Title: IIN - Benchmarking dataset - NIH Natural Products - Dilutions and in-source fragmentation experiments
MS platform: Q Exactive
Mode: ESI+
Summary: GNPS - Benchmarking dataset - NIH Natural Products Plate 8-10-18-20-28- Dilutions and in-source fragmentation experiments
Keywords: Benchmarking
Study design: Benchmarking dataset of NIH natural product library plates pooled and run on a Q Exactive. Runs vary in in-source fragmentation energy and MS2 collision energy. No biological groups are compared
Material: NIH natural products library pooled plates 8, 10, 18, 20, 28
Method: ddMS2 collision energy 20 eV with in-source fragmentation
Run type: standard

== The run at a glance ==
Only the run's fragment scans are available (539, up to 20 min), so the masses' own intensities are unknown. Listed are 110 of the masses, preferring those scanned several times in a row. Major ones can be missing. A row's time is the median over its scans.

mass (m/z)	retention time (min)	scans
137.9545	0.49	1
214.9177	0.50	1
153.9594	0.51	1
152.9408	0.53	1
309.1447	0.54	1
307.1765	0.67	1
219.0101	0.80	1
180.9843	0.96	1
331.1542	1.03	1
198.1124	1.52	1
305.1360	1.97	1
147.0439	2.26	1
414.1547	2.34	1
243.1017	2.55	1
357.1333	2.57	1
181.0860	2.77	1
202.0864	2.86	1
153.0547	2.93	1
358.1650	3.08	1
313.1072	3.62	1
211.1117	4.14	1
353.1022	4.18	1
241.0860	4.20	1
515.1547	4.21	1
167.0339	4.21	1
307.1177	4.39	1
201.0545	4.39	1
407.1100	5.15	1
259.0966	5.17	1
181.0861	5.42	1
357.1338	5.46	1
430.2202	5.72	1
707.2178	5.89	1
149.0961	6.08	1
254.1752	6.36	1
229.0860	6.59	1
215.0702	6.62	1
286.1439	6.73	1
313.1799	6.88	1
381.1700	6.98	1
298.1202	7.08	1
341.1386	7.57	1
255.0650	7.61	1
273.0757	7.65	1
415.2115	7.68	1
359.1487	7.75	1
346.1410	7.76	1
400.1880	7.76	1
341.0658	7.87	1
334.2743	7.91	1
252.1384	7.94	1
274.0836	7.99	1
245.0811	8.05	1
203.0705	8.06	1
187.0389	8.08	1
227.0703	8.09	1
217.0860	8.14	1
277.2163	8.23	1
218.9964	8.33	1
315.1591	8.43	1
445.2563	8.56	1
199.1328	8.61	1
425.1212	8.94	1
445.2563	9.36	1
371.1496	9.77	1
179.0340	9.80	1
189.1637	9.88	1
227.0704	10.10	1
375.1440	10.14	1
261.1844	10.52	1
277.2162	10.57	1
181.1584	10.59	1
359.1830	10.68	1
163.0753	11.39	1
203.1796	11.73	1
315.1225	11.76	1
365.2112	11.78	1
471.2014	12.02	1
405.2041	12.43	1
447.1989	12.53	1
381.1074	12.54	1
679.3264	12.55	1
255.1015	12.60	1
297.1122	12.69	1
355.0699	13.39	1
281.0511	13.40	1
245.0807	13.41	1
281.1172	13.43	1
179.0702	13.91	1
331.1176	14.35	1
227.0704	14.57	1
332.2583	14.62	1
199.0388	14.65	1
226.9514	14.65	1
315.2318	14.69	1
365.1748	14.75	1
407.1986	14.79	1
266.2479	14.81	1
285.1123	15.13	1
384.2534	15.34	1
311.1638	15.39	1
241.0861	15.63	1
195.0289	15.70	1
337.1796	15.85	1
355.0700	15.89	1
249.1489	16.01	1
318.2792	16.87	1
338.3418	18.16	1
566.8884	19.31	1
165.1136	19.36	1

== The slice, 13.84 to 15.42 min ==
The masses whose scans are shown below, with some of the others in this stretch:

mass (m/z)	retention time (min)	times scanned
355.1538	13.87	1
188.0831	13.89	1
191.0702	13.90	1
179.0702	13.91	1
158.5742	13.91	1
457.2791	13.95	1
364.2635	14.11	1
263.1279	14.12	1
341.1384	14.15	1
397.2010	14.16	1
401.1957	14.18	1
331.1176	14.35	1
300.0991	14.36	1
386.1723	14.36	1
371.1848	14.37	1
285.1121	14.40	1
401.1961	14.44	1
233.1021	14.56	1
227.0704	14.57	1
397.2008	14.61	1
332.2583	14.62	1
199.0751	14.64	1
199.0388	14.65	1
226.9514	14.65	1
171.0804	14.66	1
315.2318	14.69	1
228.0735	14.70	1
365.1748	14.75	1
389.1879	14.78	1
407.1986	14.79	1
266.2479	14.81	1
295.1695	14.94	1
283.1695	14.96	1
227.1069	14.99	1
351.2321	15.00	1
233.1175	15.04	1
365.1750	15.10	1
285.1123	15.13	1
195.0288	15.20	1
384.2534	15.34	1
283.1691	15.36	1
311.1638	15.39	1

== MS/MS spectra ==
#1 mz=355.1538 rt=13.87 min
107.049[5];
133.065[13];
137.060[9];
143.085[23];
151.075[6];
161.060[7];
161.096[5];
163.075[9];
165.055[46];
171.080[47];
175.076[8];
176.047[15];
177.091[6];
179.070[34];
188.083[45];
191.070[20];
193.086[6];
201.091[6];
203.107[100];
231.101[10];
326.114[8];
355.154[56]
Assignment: [M+H]+ of C21H22O5; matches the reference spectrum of CC=Cc1cc(OC)c2c(c1)C(C)C(c1cc(OC)c3c(c1)OCO3)O2. (Phenylpropanoids and polyketides / 2-arylbenzofuran flavonoids).
Annotated peaks: 355.154 = C21H23O5+ (precursor) | 231.101 = C14H15O3+ | 203.107 = C13H15O2+ (*C1Oc2c(OC)cc(C=CC)cc2C1C) | 201.091 = C13H13O2+ | 193.086 = C11H13O3+ | 191.070 = C11H11O3+ | 188.083 = C12H12O2+• | 179.070 = C10H11O3+ | 177.091 = C11H13O2+ | 176.047 = C10H8O3+• | 175.076 = C11H11O2+ | 171.080 = C12H11O+ | 165.055 = C9H9O3+ | 163.075 = C10H11O2+ | 161.096 = C11H13O+ | 161.060 = C10H9O2+ | 151.075 = C9H11O2+ | 143.085 = C11H11+ | 137.060 = C8H9O2+ | 133.065 = C9H9O+ | 107.049 = C7H7O+

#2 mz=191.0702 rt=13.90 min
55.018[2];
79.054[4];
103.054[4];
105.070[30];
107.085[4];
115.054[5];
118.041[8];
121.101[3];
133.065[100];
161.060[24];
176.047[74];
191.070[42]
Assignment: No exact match. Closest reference: Coniferyl aldehyde, COc1cc(C=CC=O)ccc1O ([M+H-H2O]+ 161.0597), shifted by +30.0106 (+CH2O). That gives C11H11O3+.
Annotated peaks: 191.070 = C11H11O3+ (precursor) | 176.047 = C10H8O3+• | 161.060 = C10H9O2+ (CH2O lost) | 133.065 = C9H9O+ (C2H2O2 lost) | 115.054 = C9H7+ (C2H4O3 lost) | 105.070 = C8H9+ (C3H2O3 lost) | 103.054 = C8H7+ (C3H4O3 lost) | 79.054 = C6H7+ | 55.018 = C3H3O+

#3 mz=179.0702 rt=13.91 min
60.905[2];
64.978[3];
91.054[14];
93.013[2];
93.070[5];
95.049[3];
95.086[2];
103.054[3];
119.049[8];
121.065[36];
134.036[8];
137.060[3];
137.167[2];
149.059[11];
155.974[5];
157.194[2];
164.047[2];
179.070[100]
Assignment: The ion is C10H11O3+.
Annotated peaks: 179.070 = C10H11O3+ (precursor) | 149.059 = C9H9O2+ (CH2O lost) | 137.060 = C8H9O2+ (C2H2O lost) | 134.036 = C8H6O2+• | 121.065 = C8H9O+ (C2H2O2 lost) | 119.049 = C8H7O+ (C2H4O2 lost) | 103.054 = C8H7+ (C2H4O3 lost) | 95.086 = C7H11+ (C3O3 lost) | 95.049 = C6H7O+ (C4H4O2 lost) | 93.070 = C7H9+ (C3H2O3 lost) | 91.054 = C7H7+ (C3H4O3 lost)

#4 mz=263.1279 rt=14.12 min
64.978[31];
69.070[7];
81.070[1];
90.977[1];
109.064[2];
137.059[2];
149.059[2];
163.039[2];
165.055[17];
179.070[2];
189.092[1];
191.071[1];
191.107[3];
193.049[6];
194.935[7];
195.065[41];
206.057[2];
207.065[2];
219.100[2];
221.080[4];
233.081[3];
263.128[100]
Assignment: The ion is C15H19O4+.
Possible structures for C15H18O4 [M+H]+ (probability): 3-Deoxyzinnolide, COc1c(C)c(OCC=C(C)C)cc2c1COC2=O (15%) | none of these (85%)
Annotated peaks: 263.128 = C15H19O4+ (precursor) | 233.081 = C13H13O4+ (C2H6 lost) | 221.080 = C12H13O4+ (C3H6 lost) | 207.065 = C11H11O4+ (C4H8 lost) | 195.065 = C10H11O4+ (C5H8 lost) | 193.049 = C10H9O4+ (C5H10 lost) | 191.107 = C12H15O2+ (C3H4O2 lost) | 179.070 = C10H11O3+ (C5H8O lost) | 165.055 = C9H9O3+ (C6H10O lost) | 137.059 = C8H9O2+ | 69.070 = C5H9+

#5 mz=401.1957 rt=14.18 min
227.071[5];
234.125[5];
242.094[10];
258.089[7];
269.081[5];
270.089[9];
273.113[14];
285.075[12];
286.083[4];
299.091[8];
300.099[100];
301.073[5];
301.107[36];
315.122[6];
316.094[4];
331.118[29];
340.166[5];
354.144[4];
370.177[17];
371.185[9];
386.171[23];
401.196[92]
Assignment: [M+H]+ of Schisandrin B (C23H28O6); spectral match. COc1cc2c(c(OC)c1OC)-c1c(cc3c(c1OC)OCO3)CC(C)C(C)C2. (Phenylpropanoids and polyketides > Tannins).
Annotated peaks: 401.196 = C23H29O6+ (precursor) | 371.185 = C22H27O5+ (CH2O lost) | 370.177 = C22H26O5+• | 331.118 = C18H19O6+ (C5H10 lost) | 315.122 = C18H19O5+ (C5H10O lost) | 301.107 = C17H17O5+ | 300.099 = C17H16O5+• | 299.091 = C17H15O5+ | 285.075 = C16H13O5+ | 273.113 = C16H17O4+ | 269.081 = C16H13O4+ | 242.094 = C15H14O3+• | 227.071 = C14H11O3+

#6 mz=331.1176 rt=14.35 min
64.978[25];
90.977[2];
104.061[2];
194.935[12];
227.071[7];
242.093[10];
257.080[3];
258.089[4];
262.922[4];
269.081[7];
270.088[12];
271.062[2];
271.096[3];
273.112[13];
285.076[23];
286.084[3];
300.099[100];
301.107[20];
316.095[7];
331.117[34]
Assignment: The ion is C18H19O6+.
Annotated peaks: 331.117 = C18H19O6+ (precursor) | 301.107 = C17H17O5+ (CH2O lost) | 300.099 = C17H16O5+• | 285.076 = C16H13O5+ (C2H6O lost) | 273.112 = C16H17O4+ (C2H2O2 lost) | 270.088 = C16H14O4+• | 269.081 = C16H13O4+ (C2H6O2 lost) | 242.093 = C15H14O3+• | 227.071 = C14H11O3+

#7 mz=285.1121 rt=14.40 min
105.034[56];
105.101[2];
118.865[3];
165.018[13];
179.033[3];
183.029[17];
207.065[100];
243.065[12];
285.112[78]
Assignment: Ion C17H17O4+, likely [M+H]+ of C17H16O4; structure open. Class: Benzene and substituted derivatives.
Annotated peaks: 285.112 = C17H17O4+ (precursor) | 243.065 = C14H11O4+ (C3H6 lost) | 207.065 = C11H11O4+ (C6H6 lost) | 165.018 = C8H5O4+ | 105.034 = C7H5O+

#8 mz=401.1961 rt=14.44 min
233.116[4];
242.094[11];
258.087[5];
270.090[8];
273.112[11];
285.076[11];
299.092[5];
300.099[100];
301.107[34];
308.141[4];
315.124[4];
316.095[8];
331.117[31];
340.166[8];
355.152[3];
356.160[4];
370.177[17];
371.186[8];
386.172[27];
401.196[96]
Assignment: Neutral formula C23H28O6 ([M+H]+); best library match Schisandrin B, SMILES c12c(cc3c(c1OC)OCO3)CC(C)C(C)Cc1cc(OC)c(OC)c(OC)c1-2. (Phenylpropanoids and polyketides / Tannins).
Annotated peaks: 401.196 = C23H29O6+ (precursor) | 386.172 = C22H26O6+• | 370.177 = C22H26O5+• | 331.117 = C18H19O6+ (C5H10 lost) | 301.107 = C17H17O5+ | 300.099 = C17H16O5+• | 299.092 = C17H15O5+ | 285.076 = C16H13O5+ | 273.112 = C16H17O4+ | 242.094 = C15H14O3+•

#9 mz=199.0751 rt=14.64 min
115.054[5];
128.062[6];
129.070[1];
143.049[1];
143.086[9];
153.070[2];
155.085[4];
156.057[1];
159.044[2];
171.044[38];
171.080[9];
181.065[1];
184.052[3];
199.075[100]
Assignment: The ion is C13H11O2+.
Annotated peaks: 199.075 = C13H11O2+ (precursor) | 171.080 = C12H11O+ (CO lost) | 171.044 = C11H7O2+ (C2H4 lost) | 159.044 = C10H7O2+ (C3H4 lost) | 155.085 = C12H11+ (CO2 lost) | 153.070 = C12H9+ (CH2O2 lost) | 143.086 = C11H11+ (C2O2 lost) | 128.062 = C10H8+• | 115.054 = C9H7+ (C4H4O2 lost)

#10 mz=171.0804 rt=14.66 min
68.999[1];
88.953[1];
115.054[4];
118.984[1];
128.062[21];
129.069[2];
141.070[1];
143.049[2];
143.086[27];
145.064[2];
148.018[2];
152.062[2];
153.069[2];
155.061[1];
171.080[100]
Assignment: Ion C12H11O+, likely [M+H]+ of C12H10O; structure open. Class: Naphthalenes.
Annotated peaks: 171.080 = C12H11O+ (precursor) | 153.069 = C12H9+ (H2O lost) | 145.064 = C10H9O+ (C2H2 lost) | 143.086 = C11H11+ (CO lost) | 143.049 = C10H7O+ (C2H4 lost) | 141.070 = C11H9+ (CH2O lost) | 129.069 = C10H9+ (C2H2O lost) | 128.062 = C10H8+• | 115.054 = C9H7+ (C3H4O lost)

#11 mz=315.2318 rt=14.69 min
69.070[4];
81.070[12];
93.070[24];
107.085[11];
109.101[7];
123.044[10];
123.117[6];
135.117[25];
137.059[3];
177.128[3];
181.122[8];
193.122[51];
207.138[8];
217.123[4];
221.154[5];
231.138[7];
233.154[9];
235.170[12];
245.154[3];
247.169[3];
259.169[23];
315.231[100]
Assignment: Ion C21H31O2+, likely [M+H]+ of C21H30O2; structure open.
Possible structures for C21H30O2 [M+H]+ (probability): delta9-Tetrahydrocannabinol, CCCCCc1cc(O)c2c(c1)OC(C)(C)C1CCC(C)=CC21 (21%) | Cannabidiol, C=C(C)C1CCC(C)=CC1c1c(O)cc(CCCCC)cc1O (19%) | Isotetrahydrocannabinol, C=C(C)C1CCC2(C)CC1c1c(O)cc(CCCCC)cc1O2 (4%) | C=C(C)C1CCC=C(C)C1c1c(O)cc(CCCCC)cc1O (4%) | CC=CC1CCC(C)=CC1c1c(O)cc(CCCCC)cc1O (4%) | none of these (48%)
Annotated peaks: 315.231 = C21H31O2+ (precursor) | 259.169 = C17H23O2+ (C4H8 lost) | 247.169 = C16H23O2+ (C5H8 lost) | 245.154 = C16H21O2+ (C5H10 lost) | 235.170 = C15H23O2+ (C6H8 lost) | 233.154 = C15H21O2+ (C6H10 lost) | 231.138 = C15H19O2+ (C6H12 lost) | 221.154 = C14H21O2+ (C7H10 lost) | 217.123 = C14H17O2+ (C7H14 lost) | 207.138 = C13H19O2+ | 193.122 = C12H17O2+ | 181.122 = C11H17O2+ | 177.128 = C12H17O+ | 137.059 = C8H9O2+ | 135.117 = C10H15+ | 123.117 = C9H15+ | 123.044 = C7H7O2+ | 109.101 = C8H13+ | 107.085 = C8H11+ | 93.070 = C7H9+ | 81.070 = C6H9+ | 69.070 = C5H9+

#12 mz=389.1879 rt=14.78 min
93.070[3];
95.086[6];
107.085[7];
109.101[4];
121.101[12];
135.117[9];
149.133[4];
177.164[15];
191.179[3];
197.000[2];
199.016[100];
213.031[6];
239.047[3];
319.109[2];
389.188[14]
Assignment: The ion is C23H30ClO3+. Class: Prenol lipids.
Annotated peaks: 389.188 = C23H30ClO3+ (precursor) | 213.031 = C10H10ClO3+ | 199.016 = C9H8ClO3+ | 177.164 = C13H21+ | 149.133 = C11H17+ | 135.117 = C10H15+ | 121.101 = C9H13+ | 109.101 = C8H13+ | 107.085 = C8H11+ | 95.086 = C7H11+

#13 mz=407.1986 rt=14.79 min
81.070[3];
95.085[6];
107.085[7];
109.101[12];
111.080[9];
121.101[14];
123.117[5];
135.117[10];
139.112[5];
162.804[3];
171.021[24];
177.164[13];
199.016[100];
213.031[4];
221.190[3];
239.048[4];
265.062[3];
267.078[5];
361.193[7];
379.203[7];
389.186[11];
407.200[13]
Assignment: Level 2: Ilicicolin C | C23H31ClO4 | [M+H]+ | CC(=CCc1c(O)c(Cl)c(C)c(C=O)c1O)CCC1(C)C(C)CCC(=O)C1C. (Organic oxygen compounds > Organooxygen compounds).
Annotated peaks: 407.200 = C23H32ClO4+ (precursor) | 361.193 = C22H30ClO2+ (CH2O2 lost) | 265.062 = C14H14ClO3+ | 239.048 = C12H12ClO3+ (*C(C)=CCc1c(O)c(Cl)c(C)c(C=O)c1O) | 221.190 = C15H25O+ (*CC=C(C)CCC1(C)C(C)CCC(=O)C1C) | 213.031 = C10H10ClO3+ | 199.016 = C9H8ClO3+ (*Cc1c(O)c(Cl)c(C)c(C=O)c1O) | 177.164 = C13H21+ | 171.021 = C8H8ClO2+ | 135.117 = C10H15+ | 123.117 = C9H15+ | 121.101 = C9H13+ | 109.101 = C8H13+ | 107.085 = C8H11+ | 95.085 = C7H11+

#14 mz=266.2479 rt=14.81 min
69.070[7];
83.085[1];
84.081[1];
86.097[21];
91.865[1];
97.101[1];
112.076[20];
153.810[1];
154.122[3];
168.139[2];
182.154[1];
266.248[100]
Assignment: The ion is C17H32NO+. Class: Piperidines.
Annotated peaks: 266.248 = C17H32NO+ (precursor) | 182.154 = C11H20NO+ (C6H12 lost) | 168.139 = C10H18NO+ (C7H14 lost) | 154.122 = C9H16NO+ | 112.076 = C6H10NO+ | 86.097 = C5H12N+ | 84.081 = C5H10N+ | 83.085 = C6H11+ | 69.070 = C5H9+

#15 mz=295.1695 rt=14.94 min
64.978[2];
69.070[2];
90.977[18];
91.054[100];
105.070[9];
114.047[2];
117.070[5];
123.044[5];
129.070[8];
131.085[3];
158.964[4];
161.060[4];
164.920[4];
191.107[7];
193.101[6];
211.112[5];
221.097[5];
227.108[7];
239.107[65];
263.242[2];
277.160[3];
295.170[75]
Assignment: The ion is C20H23O2+.
Annotated peaks: 295.170 = C20H23O2+ (precursor) | 239.107 = C16H15O2+ (C4H8 lost) | 221.097 = C16H13O+ (C4H10O lost) | 211.112 = C15H15O+ (C5H8O lost) | 193.101 = C15H13+ | 191.107 = C12H15O2+ | 129.070 = C10H9+ | 123.044 = C7H7O2+ | 117.070 = C9H9+ | 105.070 = C8H9+ | 91.054 = C7H7+

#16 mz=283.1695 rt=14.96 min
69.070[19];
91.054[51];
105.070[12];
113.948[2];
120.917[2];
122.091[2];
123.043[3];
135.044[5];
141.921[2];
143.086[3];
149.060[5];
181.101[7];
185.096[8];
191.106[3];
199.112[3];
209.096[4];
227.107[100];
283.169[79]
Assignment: The ion is C19H23O2+. Class: Stilbenes.
Annotated peaks: 283.169 = C19H23O2+ (precursor) | 227.107 = C15H15O2+ (C4H8 lost) | 209.096 = C15H13O+ (C4H10O lost) | 185.096 = C13H13O+ (C6H10O lost) | 181.101 = C14H13+ | 149.060 = C9H9O2+ | 135.044 = C8H7O2+ | 105.070 = C8H9+ | 91.054 = C7H7+ | 69.070 = C5H9+

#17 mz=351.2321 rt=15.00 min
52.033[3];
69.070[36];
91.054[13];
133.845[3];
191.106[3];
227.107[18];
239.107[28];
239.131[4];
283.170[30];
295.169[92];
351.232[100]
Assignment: Neutral formula C24H30O2 ([M+H]+); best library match 2,4-bis(3-methylbut-2-enyl)-5-(2-phenylethyl)benzene-1,3-diol, SMILES CC(C)=CCc1c(O)cc(CCc2ccccc2)c(CC=C(C)C)c1O. Compound class: Phenylpropanoids and polyketides > Stilbenes.
Annotated peaks: 351.232 = C24H31O2+ (precursor) | 295.169 = C20H23O2+ (C4H8 lost) | 283.170 = C19H23O2+ (C5H8 lost) | 239.107 = C16H15O2+ | 227.107 = C15H15O2+ | 191.106 = C12H15O2+ | 91.054 = C7H7+ benzyl/tropylium | 69.070 = C5H9+ (*CC=C(C)C)

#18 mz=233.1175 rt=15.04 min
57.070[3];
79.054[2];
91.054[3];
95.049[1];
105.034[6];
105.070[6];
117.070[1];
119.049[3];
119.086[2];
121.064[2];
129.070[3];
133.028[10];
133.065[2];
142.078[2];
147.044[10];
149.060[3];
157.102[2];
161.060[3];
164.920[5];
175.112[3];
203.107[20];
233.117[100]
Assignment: The ion is C14H17O3+.
Annotated peaks: 233.117 = C14H17O3+ (precursor) | 203.107 = C13H15O2+ (CH2O lost) | 175.112 = C12H15O+ (C2H2O2 lost) | 161.060 = C10H9O2+ (C4H8O lost) | 157.102 = C12H13+ (C2H4O3 lost) | 149.060 = C9H9O2+ (C5H8O lost) | 147.044 = C9H7O2+ (C5H10O lost) | 133.065 = C9H9O+ | 133.028 = C8H5O2+ | 129.070 = C10H9+ | 121.064 = C8H9O+ | 119.086 = C9H11+ | 119.049 = C8H7O+ | 117.070 = C9H9+ | 105.070 = C8H9+ | 105.034 = C7H5O+ | 95.049 = C6H7O+ | 91.054 = C7H7+ | 79.054 = C6H7+ | 57.070 = C4H9+

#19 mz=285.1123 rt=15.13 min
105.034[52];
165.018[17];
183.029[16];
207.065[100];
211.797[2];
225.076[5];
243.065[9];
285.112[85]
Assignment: The ion is C17H17O4+. Class: Benzene and substituted derivatives.
Annotated peaks: 285.112 = C17H17O4+ (precursor) | 243.065 = C14H11O4+ (C3H6 lost) | 207.065 = C11H11O4+ (C6H6 lost) | 165.018 = C8H5O4+ | 105.034 = C7H5O+

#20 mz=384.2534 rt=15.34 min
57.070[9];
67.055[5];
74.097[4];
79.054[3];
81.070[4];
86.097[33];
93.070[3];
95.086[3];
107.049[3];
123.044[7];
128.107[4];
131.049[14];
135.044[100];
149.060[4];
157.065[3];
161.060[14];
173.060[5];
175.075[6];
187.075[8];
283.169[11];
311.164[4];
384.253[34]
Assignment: Level 2: guineensine | C24H33NO3 | [M+H]+ | CC(C)CNC(=O)C=CC=CCCCCCCC=Cc1ccc2c(c1)OCO2 Chain isomers are possible. (Benzodioxoles).
Annotated peaks: 384.253 = C24H34NO3+ (precursor) | 311.164 = C20H23O3+ (C4H11N lost) | 283.169 = C19H23O2+ | 187.075 = C12H11O2+ | 175.075 = C11H11O2+ | 173.060 = C11H9O2+ | 161.060 = C10H9O2+ | 149.060 = C9H9O2+ | 135.044 = C8H7O2+ | 131.049 = C9H7O+ | 128.107 = C7H14NO+ | 123.044 = C7H7O2+ | 107.049 = C7H7O+ | 95.086 = C7H11+ | 86.097 = C5H12N+ | 81.070 = C6H9+ | 74.097 = C4H12N+ | 67.055 = C5H7+ | 57.070 = C4H9+

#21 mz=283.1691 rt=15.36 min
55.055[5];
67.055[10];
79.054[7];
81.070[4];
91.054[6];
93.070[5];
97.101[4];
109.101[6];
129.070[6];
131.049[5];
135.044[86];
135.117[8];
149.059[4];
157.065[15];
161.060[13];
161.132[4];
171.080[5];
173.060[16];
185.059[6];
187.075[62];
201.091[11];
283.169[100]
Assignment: The ion is C19H23O2+.
Possible structures for C19H24O3 [M+H-H2O]+ (probability): CC12CCC3c4cc5c(cc4CCC3C1CCC2O)OCO5 (9%) | CC12CCC3c4ccc(O)c(C=O)c4CCC3C1CCC2O (5%) | none of these (86%)
Annotated peaks: 283.169 = C19H23O2+ (precursor) | 201.091 = C13H13O2+ (C6H10 lost) | 187.075 = C12H11O2+ (C7H12 lost) | 185.059 = C12H9O2+ (C7H14 lost) | 173.060 = C11H9O2+ | 171.080 = C12H11O+ | 161.132 = C12H17+ | 161.060 = C10H9O2+ | 157.065 = C11H9O+ | 149.059 = C9H9O2+ | 135.117 = C10H15+ | 135.044 = C8H7O2+ | 131.049 = C9H7O+ | 129.070 = C10H9+ | 109.101 = C8H13+ | 97.101 = C7H13+ | 93.070 = C7H9+ | 91.054 = C7H7+ | 81.070 = C6H9+ | 79.054 = C6H7+ | 67.055 = C5H7+ | 55.055 = C4H7+

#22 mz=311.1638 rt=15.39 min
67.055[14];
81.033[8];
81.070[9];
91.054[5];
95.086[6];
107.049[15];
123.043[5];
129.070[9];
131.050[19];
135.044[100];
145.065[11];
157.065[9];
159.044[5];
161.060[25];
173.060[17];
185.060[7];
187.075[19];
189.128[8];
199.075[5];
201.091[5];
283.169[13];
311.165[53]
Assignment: The ion is C20H23O3+.
Annotated peaks: 311.165 = C20H23O3+ (precursor) | 283.169 = C19H23O2+ (CO lost) | 201.091 = C13H13O2+ | 199.075 = C13H11O2+ | 189.128 = C13H17O+ | 187.075 = C12H11O2+ | 185.060 = C12H9O2+ | 173.060 = C11H9O2+ | 161.060 = C10H9O2+ | 159.044 = C10H7O2+ | 157.065 = C11H9O+ | 145.065 = C10H9O+ | 135.044 = C8H7O2+ | 131.050 = C9H7O+ | 129.070 = C10H9+ | 123.043 = C7H7O2+ | 107.049 = C7H7O+ | 95.086 = C7H11+ | 91.054 = C7H7+ | 81.070 = C6H9+ | 81.033 = C5H5O+ | 67.055 = C5H7+

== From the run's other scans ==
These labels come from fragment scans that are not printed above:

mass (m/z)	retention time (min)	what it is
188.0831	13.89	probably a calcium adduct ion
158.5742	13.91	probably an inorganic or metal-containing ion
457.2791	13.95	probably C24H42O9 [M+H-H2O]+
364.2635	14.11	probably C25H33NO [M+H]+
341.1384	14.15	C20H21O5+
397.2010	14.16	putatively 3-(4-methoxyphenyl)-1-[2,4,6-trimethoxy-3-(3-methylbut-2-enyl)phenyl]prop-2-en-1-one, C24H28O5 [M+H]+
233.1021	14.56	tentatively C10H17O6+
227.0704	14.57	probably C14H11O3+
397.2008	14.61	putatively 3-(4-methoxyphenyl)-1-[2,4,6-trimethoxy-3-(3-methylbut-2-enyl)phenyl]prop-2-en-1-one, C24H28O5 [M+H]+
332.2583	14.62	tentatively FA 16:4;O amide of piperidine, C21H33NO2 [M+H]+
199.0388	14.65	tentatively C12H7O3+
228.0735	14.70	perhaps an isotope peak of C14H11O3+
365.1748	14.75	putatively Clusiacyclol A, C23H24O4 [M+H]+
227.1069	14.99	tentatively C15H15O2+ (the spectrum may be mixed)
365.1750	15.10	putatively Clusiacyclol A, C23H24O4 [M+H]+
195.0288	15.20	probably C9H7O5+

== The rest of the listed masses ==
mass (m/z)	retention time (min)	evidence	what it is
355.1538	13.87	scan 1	putatively CC=Cc1cc(OC)c2c(c1)C(C)C(c1cc(OC)c3c(c1)OCO3)O2, C21H22O5 [M+H]+
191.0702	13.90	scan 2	C11H11O3+
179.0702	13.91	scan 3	C10H11O3+
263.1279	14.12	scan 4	C15H19O4+
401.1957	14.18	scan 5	putatively Schisandrin B, C23H28O6 [M+H]+
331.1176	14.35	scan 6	C18H19O6+
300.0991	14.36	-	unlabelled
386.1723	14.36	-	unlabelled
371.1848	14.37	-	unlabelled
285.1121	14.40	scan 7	probably C17H16O4 [M+H]+
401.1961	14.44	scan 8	putatively Schisandrin B, C23H28O6 [M+H]+
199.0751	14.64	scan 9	C13H11O2+
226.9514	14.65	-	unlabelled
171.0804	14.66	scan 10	probably C12H10O [M+H]+
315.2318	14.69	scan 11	probably C21H30O2 [M+H]+
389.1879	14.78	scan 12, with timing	probably [M+H-H2O]+ of the molecule that gives 407.1986 (putatively Ilicicolin C)
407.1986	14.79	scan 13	putatively Ilicicolin C, C23H31ClO4 [M+H]+
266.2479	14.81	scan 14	C17H32NO+
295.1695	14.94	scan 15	C20H23O2+
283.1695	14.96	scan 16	C19H23O2+
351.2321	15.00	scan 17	putatively 2,4-bis(3-methylbut-2-enyl)-5-(2-phenylethyl)benzene-1,3-diol, C24H30O2 [M+H]+
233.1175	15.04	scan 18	C14H17O3+
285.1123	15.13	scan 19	C17H17O4+
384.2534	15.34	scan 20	putatively guineensine or an isomer, C24H33NO3 [M+H]+
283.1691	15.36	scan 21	C19H23O2+
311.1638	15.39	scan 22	C20H23O3+

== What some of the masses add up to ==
- At 14.79 min, 2 masses probably come from one molecule, putatively Ilicicolin C (C23H31ClO4): 407.1986 [M+H]+ and 389.1879 [M+H-H2O]+.